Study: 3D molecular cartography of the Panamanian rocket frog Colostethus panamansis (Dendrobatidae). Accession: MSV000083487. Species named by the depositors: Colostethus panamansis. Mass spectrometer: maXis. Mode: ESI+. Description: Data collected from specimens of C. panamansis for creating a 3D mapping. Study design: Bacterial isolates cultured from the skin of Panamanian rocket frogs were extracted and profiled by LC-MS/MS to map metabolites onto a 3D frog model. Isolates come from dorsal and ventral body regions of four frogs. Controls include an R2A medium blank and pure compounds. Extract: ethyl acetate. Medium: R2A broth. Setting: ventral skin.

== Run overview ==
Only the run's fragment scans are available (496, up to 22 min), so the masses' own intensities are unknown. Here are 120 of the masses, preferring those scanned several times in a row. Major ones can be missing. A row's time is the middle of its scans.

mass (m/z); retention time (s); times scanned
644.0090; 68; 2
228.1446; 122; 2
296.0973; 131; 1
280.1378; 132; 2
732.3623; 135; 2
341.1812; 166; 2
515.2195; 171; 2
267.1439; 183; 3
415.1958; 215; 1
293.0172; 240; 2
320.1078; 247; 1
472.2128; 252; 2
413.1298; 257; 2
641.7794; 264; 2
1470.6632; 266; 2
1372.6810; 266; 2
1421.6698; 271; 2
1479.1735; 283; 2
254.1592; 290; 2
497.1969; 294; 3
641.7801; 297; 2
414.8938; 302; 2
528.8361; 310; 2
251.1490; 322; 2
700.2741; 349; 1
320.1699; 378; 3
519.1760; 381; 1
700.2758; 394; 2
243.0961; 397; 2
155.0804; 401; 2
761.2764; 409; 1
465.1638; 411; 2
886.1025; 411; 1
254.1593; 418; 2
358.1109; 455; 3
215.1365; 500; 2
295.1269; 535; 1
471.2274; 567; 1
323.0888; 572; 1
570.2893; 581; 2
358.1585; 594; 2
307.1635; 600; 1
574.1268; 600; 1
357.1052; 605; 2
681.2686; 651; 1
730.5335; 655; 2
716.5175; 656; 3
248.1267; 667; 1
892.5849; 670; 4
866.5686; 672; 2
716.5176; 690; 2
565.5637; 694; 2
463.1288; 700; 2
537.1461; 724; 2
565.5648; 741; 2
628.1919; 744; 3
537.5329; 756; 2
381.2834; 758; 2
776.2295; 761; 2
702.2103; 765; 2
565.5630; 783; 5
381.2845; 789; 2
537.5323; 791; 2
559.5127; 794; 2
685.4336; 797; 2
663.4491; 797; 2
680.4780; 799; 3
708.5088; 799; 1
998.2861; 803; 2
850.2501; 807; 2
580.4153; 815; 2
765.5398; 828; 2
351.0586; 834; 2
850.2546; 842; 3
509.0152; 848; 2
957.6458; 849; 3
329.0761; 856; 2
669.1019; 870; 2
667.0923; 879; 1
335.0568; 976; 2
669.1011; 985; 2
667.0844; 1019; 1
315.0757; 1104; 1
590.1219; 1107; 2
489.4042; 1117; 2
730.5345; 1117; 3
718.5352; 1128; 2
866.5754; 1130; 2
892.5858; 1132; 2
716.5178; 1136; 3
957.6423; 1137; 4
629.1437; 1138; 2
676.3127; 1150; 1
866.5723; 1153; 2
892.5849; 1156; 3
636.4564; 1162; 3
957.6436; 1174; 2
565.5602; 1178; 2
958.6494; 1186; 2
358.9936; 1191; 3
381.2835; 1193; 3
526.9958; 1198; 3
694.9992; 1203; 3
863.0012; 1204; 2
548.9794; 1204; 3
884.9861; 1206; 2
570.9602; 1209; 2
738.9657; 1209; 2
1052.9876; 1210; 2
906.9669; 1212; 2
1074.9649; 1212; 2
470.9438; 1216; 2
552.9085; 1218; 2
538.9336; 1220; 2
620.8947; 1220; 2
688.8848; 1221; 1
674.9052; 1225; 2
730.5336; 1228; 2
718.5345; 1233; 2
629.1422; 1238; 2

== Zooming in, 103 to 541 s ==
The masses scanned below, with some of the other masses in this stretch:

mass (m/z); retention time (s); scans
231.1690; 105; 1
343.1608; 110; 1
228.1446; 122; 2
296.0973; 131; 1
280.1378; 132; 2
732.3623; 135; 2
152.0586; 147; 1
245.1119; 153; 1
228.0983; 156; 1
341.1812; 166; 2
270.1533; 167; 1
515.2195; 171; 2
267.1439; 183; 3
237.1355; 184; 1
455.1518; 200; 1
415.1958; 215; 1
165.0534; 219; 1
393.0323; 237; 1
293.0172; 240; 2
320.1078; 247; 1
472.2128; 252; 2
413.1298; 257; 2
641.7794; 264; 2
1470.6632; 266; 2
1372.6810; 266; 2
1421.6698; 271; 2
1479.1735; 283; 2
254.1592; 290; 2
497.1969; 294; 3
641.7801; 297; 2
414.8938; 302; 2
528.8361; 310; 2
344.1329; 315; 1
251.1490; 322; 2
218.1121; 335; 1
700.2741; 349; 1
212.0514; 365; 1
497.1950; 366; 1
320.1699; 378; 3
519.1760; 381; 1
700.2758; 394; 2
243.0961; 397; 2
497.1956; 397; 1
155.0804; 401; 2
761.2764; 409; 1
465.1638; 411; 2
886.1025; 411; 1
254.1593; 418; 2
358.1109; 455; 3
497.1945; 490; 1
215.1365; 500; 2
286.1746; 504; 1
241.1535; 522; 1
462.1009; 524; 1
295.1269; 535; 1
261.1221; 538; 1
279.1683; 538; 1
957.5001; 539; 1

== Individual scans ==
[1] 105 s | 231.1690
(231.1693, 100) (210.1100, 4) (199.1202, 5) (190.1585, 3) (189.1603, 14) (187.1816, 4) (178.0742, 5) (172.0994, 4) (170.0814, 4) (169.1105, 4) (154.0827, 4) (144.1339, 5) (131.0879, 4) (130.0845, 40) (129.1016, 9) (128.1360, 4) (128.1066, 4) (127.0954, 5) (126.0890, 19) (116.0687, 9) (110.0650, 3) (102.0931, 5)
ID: Tentative composition C11H23N2O3+. Estimated probability 0.57.
Peak formulas, by exact mass:
- 231.1693 = C11H23N2O3+ (precursor)
- 189.1603 = C9H21N2O2+ (C2H2O lost)
- 187.1816 = C10H23N2O+ (CO2 lost)
- 130.0845 = C6H12NO2+
- 129.1016 = C6H13N2O+
- 128.1066 = C7H14NO+
- 102.0931 = C5H12NO+

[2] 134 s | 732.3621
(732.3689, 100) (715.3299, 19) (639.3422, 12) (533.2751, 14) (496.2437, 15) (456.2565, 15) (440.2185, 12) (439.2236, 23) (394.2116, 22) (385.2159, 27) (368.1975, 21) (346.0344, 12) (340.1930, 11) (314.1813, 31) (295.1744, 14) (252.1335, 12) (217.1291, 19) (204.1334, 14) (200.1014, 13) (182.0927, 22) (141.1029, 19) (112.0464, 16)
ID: Mass differences fit NH3 to 715.3299.

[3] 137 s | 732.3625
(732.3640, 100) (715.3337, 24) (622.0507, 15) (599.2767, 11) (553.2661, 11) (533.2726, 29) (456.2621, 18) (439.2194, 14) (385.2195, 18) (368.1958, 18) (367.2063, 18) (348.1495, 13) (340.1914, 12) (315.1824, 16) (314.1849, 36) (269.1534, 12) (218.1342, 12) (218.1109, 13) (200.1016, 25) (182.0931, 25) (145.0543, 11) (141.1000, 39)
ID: Mass differences fit NH3 to 715.3337.

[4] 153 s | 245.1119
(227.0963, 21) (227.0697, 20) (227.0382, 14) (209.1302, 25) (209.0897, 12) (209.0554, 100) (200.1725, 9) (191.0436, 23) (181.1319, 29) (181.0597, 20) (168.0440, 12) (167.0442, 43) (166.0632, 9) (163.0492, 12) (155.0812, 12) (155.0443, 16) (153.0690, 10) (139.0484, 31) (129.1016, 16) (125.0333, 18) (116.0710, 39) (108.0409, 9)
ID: Mass differences fit 2 H2O to 209.0897, C5H7NO3 to 116.0710. By mass alone: 116.0710 C5H10NO2+.

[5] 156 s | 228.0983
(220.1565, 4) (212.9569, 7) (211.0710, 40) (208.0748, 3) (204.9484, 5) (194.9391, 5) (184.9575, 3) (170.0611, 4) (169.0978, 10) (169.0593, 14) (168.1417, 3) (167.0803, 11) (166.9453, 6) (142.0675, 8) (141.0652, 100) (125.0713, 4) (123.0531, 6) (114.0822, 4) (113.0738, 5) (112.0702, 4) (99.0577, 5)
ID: Ion C9H14N3O4+, likely [M+H]+ of C9H13N3O4; structure open. Estimated probability 0.74.
Peak formulas, by exact mass:
- 211.0710 = C9H11N2O4+ (NH3 lost)
- 169.0978 = C8H13N2O2+ (CHNO2 lost)
- 169.0593 = C7H9N2O3+ (C2H5NO lost)
- 167.0803 = C8H11N2O2+ (CH3NO2 lost)
- 141.0652 = C6H9N2O2+ (C3H5NO2 lost)
- 125.0713 = C6H9N2O+

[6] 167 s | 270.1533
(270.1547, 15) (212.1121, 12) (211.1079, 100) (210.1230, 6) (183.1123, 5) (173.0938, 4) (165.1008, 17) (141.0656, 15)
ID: Ion C11H20N5O3+, likely [M+H]+ of C11H19N5O3; structure open. Estimated probability 0.94. Class: Carboxylic acids and derivatives.
Peak formulas, by exact mass:
- 270.1547 = C11H20N5O3+ (precursor)
- 211.1079 = C10H15N2O3+ (CH5N3 lost)
- 210.1230 = C10H16N3O2+ (CH4N2O lost)
- 183.1123 = C9H15N2O2+ (C2H5N3O lost)
- 141.0656 = C6H9N2O2+
Possible structures for C11H19N5O3 [M+H]+ (probability):
- N=C(N)NCCCC1NC(=O)C2CC(O)CN2C1=O (in silico) (0.15)
- NC(N)=NCCCC1NC2CCC(C(=O)O)N2C1=O (in silico) (0.03)
- something else (0.82)

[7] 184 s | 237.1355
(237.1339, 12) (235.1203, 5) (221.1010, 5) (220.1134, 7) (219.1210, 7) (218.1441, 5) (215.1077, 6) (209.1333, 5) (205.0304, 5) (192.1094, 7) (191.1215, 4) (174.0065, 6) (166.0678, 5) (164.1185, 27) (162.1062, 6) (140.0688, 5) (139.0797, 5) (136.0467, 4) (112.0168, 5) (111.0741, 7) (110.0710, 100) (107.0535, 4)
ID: Ion C11H17N4O2+, likely [M+H]+ of C11H16N4O2; structure open. Estimated probability 0.80.
Peak formulas, by exact mass:
- 237.1339 = C11H17N4O2+ (precursor)
- 221.1010 = C10H13N4O2+ (CH4 lost)
- 164.1185 = C9H14N3+ (C2H3NO2 lost)
- 110.0710 = C5H8N3+

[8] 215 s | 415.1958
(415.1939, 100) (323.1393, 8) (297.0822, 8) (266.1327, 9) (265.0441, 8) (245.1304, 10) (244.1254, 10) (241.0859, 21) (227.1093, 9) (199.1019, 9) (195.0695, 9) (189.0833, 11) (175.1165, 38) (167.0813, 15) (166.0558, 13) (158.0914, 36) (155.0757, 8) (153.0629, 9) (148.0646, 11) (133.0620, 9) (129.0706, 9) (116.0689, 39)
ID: By mass alone: 116.0689 C5H10NO2+.

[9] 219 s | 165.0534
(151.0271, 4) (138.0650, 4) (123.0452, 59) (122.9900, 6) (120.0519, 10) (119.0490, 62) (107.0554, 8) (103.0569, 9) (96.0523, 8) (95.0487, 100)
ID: Ion formula C9H9O3+; adduct and structure open. Estimated probability 1.00.
Peak formulas, by exact mass:
- 123.0452 = C7H7O2+ (C2H2O lost)
- 119.0490 = C8H7O+ (CH2O2 lost)
- 95.0487 = C6H7O+ (C3H2O2 lost)

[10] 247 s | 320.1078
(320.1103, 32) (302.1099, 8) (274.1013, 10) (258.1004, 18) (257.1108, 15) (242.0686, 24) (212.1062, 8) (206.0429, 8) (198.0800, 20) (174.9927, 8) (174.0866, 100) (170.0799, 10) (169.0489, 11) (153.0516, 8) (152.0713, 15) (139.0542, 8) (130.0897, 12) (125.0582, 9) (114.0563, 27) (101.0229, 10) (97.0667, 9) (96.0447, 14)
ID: Mass differences fit CH2O2 to 274.1013. By mass alone: 114.0563 C5H8NO2+, 97.0667 C6H9O+.

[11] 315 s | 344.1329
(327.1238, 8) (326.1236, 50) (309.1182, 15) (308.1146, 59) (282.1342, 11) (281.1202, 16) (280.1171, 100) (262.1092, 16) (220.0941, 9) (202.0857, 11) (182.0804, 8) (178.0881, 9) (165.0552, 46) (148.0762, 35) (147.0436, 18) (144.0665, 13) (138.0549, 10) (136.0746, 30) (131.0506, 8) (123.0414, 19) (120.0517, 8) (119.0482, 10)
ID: Ion C15H22NO8+, likely [M+H]+ of C15H21NO8; structure open. Estimated probability 0.72.
Peak formulas, by exact mass:
- 326.1236 = C15H20NO7+ (H2O lost)
- 308.1146 = C15H18NO6+ (2 H2O lost)
- 282.1342 = C14H20NO5+ (CH2O3 lost)
- 280.1171 = C14H18NO5+ (CH2O2 + H2O lost)
- 262.1092 = C14H16NO4+
- 202.0857 = C12H12NO2+
- 182.0804 = C9H12NO3+
- 178.0881 = C10H12NO2+
- 165.0552 = C9H9O3+
- 148.0762 = C9H10NO+
- 147.0436 = C9H7O2+
- 144.0665 = C6H10NO3+
- 138.0549 = C7H8NO2+
- 136.0746 = C8H10NO+
- 131.0506 = C9H7O+
- 119.0482 = C8H7O+

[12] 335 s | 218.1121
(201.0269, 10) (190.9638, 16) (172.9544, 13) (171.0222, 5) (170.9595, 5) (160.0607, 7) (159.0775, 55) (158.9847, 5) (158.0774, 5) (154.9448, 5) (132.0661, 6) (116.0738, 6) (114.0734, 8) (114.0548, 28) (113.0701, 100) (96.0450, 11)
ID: [M+H]+ of C8H15N3O4, probably Acetylcitrulline, CC(=O)NC(CCCNC(N)=O)C(=O)O. Estimated probability 0.71. Class: Carboxylic acids and derivatives.
Peak formulas, by exact mass:
- 160.0607 = C6H10NO4+ (C2H6N2 lost)
- 159.0775 = C6H11N2O3+ (*C(CCCNC(N)=O)C(=O)O)
- 132.0661 = C5H10NO3+ (*CC(NC(C)=O)C(=O)O)
- 114.0548 = C5H8NO2+
- 113.0701 = C5H9N2O+
- 96.0450 = C5H6NO+
Possible structures for C8H15N3O4 [M+H]+ (probability):
- Acetylcitrulline, CC(=O)NC(CCCNC(N)=O)C(=O)O (0.71)
- something else (0.29)

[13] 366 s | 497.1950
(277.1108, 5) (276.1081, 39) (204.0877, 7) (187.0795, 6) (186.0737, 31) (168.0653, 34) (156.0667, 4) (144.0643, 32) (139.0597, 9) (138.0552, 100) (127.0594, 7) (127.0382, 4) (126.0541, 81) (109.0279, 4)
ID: Neutral formula C19H32N2O13 ([M+H]+); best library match (NAG)(NAM)-None, SMILES CC(=O)NC1C(OC2C(CO)OC(O)C(NC(C)=O)C2OC(C)C(=O)O)OC(CO)C(O)C1O. Isomers are not excluded. Belongs to Organic oxygen compounds > Organooxygen compounds.
Peak formulas, by exact mass:
- 276.1081 = C11H18NO7+ (*C1C(CO)OC(O)C(NC(C)=O)C1OC(C)C(=O)O)
- 204.0877 = C8H14NO5+ HexNAc oxonium
- 168.0653 = C8H10NO3+
- 144.0643 = C6H10NO3+
- 138.0552 = C7H8NO2+
- 126.0541 = C6H8NO2+

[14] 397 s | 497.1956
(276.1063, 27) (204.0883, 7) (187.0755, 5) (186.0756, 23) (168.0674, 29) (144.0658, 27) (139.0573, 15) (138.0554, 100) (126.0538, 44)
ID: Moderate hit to (NAG)(NAM)-None, CC(=O)NC1C(OC2C(CO)OC(O)C(NC(C)=O)C2OC(C)C(=O)O)OC(CO)C(O)C1O; C19H32N2O13 as [M+H]+. The formula is firmer than the structure. (Organic oxygen compounds > Organooxygen compounds).
Peak formulas, by exact mass:
- 276.1063 = C11H18NO7+
- 204.0883 = C8H14NO5+
- 186.0756 = C8H12NO4+
- 144.0658 = C6H10NO3+
- 138.0554 = C7H8NO2+
- 126.0538 = C6H8NO2+

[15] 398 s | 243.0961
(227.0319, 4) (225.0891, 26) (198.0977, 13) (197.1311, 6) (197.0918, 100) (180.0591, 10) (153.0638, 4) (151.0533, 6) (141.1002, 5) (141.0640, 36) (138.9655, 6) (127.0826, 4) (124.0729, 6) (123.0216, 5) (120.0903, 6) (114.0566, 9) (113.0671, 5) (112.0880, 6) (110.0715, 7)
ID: Ion C10H15N2O5+, likely [M+H]+ of C10H14N2O5; structure open. Estimated probability 0.92.
Peak formulas, by exact mass:
- 225.0891 = C10H13N2O4+ (H2O lost)
- 197.0918 = C9H13N2O3+ (CH2O2 lost)
- 141.0640 = C6H9N2O2+
- 114.0566 = C5H8NO2+
Possible structures for C10H14N2O5 [M+H]+ (probability):
- O=C(O)CCC1NC(=O)C2CC(O)CN2C1=O (in silico) (0.13)
- O=C(O)C(O)CC1NC(=O)C2CCCN2C1=O (in silico) (0.03)
- something else (0.84)

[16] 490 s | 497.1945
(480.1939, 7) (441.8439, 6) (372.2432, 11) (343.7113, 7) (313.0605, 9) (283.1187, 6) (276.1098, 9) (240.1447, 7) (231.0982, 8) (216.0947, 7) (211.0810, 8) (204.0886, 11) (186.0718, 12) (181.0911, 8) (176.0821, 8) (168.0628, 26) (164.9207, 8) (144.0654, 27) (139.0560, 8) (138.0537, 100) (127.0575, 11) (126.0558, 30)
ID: Tentatively (NAG)(NAM)-None, CC(=O)NC1C(OC2C(CO)OC(O)C(NC(C)=O)C2OC(C)C(=O)O)OC(CO)C(O)C1O or a related isomer (C19H32N2O13, [M+H]+). Estimated probability 0.58. Class: Organooxygen compounds.
Peak formulas, by exact mass:
- 283.1187 = C14H19O6+
- 276.1098 = C11H18NO7+
- 240.1447 = C9H22NO6+
- 231.0982 = C9H15N2O5+
- 211.0810 = C7H15O7+
- 144.0654 = C6H10NO3+
- 138.0537 = C7H8NO2+
- 126.0558 = C6H8NO2+
Possible structures for C19H32N2O13 [M+H]+ (probability):
- (NAG)(NAM)-None, CC(=O)NC1C(OC2C(CO)OC(O)C(NC(C)=O)C2OC(C)C(=O)O)OC(CO)C(O)C1O (0.32)
- beta-MurNAc-(1->4)-GlcpNAc, CC(=O)NC1C(O)OC(CO)C(OC2OC(CO)C(O)C(OC(C)C(=O)O)C2NC(C)=O)C1O (0.19)
- CC(=O)NC1C(OC(=O)C(C)OC2C(O)C(CO)OC(O)C2NC(C)=O)OC(CO)C(O)C1O (0.04)
- something else (0.45)

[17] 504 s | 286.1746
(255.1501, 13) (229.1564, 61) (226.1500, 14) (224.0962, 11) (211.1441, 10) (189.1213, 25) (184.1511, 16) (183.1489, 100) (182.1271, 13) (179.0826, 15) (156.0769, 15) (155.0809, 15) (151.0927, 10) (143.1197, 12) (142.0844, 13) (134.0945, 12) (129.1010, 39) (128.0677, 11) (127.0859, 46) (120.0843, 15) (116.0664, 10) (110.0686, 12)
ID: Ion C13H24N3O4+, likely [M+H]+ of C13H23N3O4; structure open. This scan alone may not settle the call. Estimated probability 0.88.
Peak formulas, by exact mass:
- 229.1564 = C11H21N2O3+ (C2H3NO lost)
- 211.1441 = C11H19N2O2+ (C2H5NO2 lost)
- 189.1213 = C8H17N2O3+ (C5H7NO lost)
- 183.1489 = C10H19N2O+
- 182.1271 = C9H16N3O+
- 156.0769 = C6H10N3O2+
- 155.0809 = C7H11N2O2+
- 143.1197 = C7H15N2O+
- 142.0844 = C7H12NO2+
- 129.1010 = C6H13N2O+
- 127.0859 = C6H11N2O+
Possible structures for C13H23N3O4 [M+H]+ (probability):
- Gly-Pro-Ile, CCC(C)C(NC(=O)C1CCCN1C(=O)CN)C(=O)O (0.12)
- Gly-Pro-Leu, CC(C)CC(NC(=O)C1CCCN1C(=O)CN)C(=O)O (0.06)
- something else (0.82)

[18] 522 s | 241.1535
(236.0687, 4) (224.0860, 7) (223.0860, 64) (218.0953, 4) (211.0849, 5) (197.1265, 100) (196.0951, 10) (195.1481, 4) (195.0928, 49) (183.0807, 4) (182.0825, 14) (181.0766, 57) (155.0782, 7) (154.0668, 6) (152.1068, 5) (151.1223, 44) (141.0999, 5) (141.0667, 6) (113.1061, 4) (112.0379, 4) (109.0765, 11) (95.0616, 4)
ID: Tentative composition C12H21N2O3+. This scan alone may not settle the call.

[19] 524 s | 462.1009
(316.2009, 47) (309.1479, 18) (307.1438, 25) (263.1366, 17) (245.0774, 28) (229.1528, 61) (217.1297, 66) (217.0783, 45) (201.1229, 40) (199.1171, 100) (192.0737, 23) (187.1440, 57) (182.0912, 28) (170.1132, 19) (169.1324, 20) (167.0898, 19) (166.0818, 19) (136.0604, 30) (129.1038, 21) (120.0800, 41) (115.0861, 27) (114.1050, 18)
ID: Tentative formulas, best first: C17H24N3O8S2+ 0.10. By mass alone: 115.0861 C5H11N2O+.

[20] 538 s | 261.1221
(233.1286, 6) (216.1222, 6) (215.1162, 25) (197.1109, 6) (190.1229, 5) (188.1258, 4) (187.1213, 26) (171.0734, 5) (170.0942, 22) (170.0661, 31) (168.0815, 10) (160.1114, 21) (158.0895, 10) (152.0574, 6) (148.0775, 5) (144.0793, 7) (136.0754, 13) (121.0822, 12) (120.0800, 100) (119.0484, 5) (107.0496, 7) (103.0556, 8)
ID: Tentatively cyclo(Phe-4-Hyp), O=C1C(Cc2ccccc2)N=C(O)C2CC(O)CN12 or a related isomer (C14H16N2O3, [M+H]+). Estimated probability 0.50. Class: Carboxylic acids and derivatives.
Peak formulas, by exact mass:
- 233.1286 = C13H17N2O2+ (CO lost)
- 215.1162 = C13H15N2O+ (CH2O2 lost)
- 190.1229 = C12H16NO+ (C2HNO2 lost)
- 187.1213 = C12H15N2+ (C2H2O3 lost)
- 168.0815 = C12H10N+ (C2H7NO3 lost)
- 160.1114 = C11H14N+
- 148.0775 = C9H10NO+
- 144.0793 = C10H10N+
- 136.0754 = C8H10NO+
- 120.0800 = C8H10N+
- 119.0484 = C8H7O+
- 107.0496 = C7H7O+
- 103.0556 = C8H7+
Possible structures for C14H16N2O3 [M+H]+ (probability):
- cyclo(Phe-4-Hyp), O=C1C(Cc2ccccc2)N=C(O)C2CC(O)CN12 (0.26)
- cyclo(-L-Phe-D-6-Hyp), O=C1C(Cc2ccccc2)N=C(O)C2(O)CCCN12 (0.12)
- 3S-hydroxylcyclo(S-Pro-S-Phe), O=C1NC(Cc2ccccc2)C(=O)N2C(O)CCC12 (0.07)
- O=C1NC(Cc2ccccc2)C(=O)N2CCC(O)C12 (0.04)
- something else (0.51)

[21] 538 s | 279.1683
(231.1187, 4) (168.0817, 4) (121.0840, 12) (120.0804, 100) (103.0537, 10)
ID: Tentatively 2-[[(2S)-2-amino-3-phenylpropanoyl]amino]hexanoic acid, CCCCC(NC(=O)C(N)Cc1ccccc1)C(=O)O or a related isomer (C15H22N2O3, [M+H]+). Estimated probability 0.52. Class: Carboxylic acids and derivatives.
Peak formulas, by exact mass:
- 168.0817 = C12H10N+
- 120.0804 = C8H10N+
- 103.0537 = C8H7+

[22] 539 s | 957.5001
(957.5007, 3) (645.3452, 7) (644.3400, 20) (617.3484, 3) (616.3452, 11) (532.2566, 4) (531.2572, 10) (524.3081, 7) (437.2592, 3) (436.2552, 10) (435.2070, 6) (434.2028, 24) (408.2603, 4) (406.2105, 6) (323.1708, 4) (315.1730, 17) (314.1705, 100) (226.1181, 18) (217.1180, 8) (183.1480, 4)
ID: Ion C45H69N10O13+, likely [M+H]+ of C45H68N10O13; structure open. Estimated probability 0.74.

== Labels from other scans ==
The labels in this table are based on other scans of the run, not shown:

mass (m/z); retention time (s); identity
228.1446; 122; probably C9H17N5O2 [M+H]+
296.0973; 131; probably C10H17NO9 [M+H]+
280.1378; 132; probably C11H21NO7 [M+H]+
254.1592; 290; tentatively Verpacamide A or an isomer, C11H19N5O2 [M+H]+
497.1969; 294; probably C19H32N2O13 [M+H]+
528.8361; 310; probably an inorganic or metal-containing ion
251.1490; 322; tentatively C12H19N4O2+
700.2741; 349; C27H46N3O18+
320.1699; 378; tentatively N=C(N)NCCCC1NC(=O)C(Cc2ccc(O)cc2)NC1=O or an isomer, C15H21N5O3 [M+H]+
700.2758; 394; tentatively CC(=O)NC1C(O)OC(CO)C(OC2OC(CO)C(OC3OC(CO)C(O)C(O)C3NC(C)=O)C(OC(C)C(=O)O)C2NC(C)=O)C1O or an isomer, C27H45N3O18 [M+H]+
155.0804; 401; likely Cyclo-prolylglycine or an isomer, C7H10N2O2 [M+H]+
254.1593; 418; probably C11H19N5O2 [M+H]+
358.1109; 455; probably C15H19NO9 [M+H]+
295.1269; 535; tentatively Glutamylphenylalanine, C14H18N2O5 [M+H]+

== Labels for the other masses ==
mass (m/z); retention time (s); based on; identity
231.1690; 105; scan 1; tentatively C11H23N2O3+
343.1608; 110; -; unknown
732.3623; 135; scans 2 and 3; unknown
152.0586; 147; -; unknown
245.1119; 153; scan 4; unknown
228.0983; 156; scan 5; probably C9H13N3O4 [M+H]+
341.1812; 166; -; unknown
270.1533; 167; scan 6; probably C11H19N5O3 [M+H]+
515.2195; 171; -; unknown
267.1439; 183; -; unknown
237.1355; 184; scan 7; probably C11H16N4O2 [M+H]+
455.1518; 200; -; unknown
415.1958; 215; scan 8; unknown
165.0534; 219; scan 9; C9H9O3+
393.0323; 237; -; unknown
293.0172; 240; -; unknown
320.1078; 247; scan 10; unknown
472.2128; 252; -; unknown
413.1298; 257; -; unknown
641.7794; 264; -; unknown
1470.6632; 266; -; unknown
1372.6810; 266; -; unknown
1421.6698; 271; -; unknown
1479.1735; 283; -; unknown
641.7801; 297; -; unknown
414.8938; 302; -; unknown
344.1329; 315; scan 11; probably C15H21NO8 [M+H]+
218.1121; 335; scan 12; likely Acetylcitrulline, C8H15N3O4 [M+H]+
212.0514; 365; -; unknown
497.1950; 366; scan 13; putatively (NAG)(NAM)-None, C19H32N2O13 [M+H]+
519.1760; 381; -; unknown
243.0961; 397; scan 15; probably C10H14N2O5 [M+H]+
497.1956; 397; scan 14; tentatively (NAG)(NAM)-None or an isomer, C19H32N2O13 [M+H]+
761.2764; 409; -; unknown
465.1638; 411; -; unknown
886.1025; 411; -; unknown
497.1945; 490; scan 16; tentatively (NAG)(NAM)-None or an isomer, C19H32N2O13 [M+H]+
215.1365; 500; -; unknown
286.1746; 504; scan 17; probably C13H23N3O4 [M+H]+
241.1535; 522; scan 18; tentatively C12H21N2O3+
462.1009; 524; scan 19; unknown
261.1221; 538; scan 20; tentatively cyclo(Phe-4-Hyp) or an isomer, C14H16N2O3 [M+H]+
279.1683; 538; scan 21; tentatively 2-[[(2S)-2-amino-3-phenylpropanoyl]amino]hexanoic acid or an isomer, C15H22N2O3 [M+H]+
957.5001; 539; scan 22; probably C45H68N10O13 [M+H]+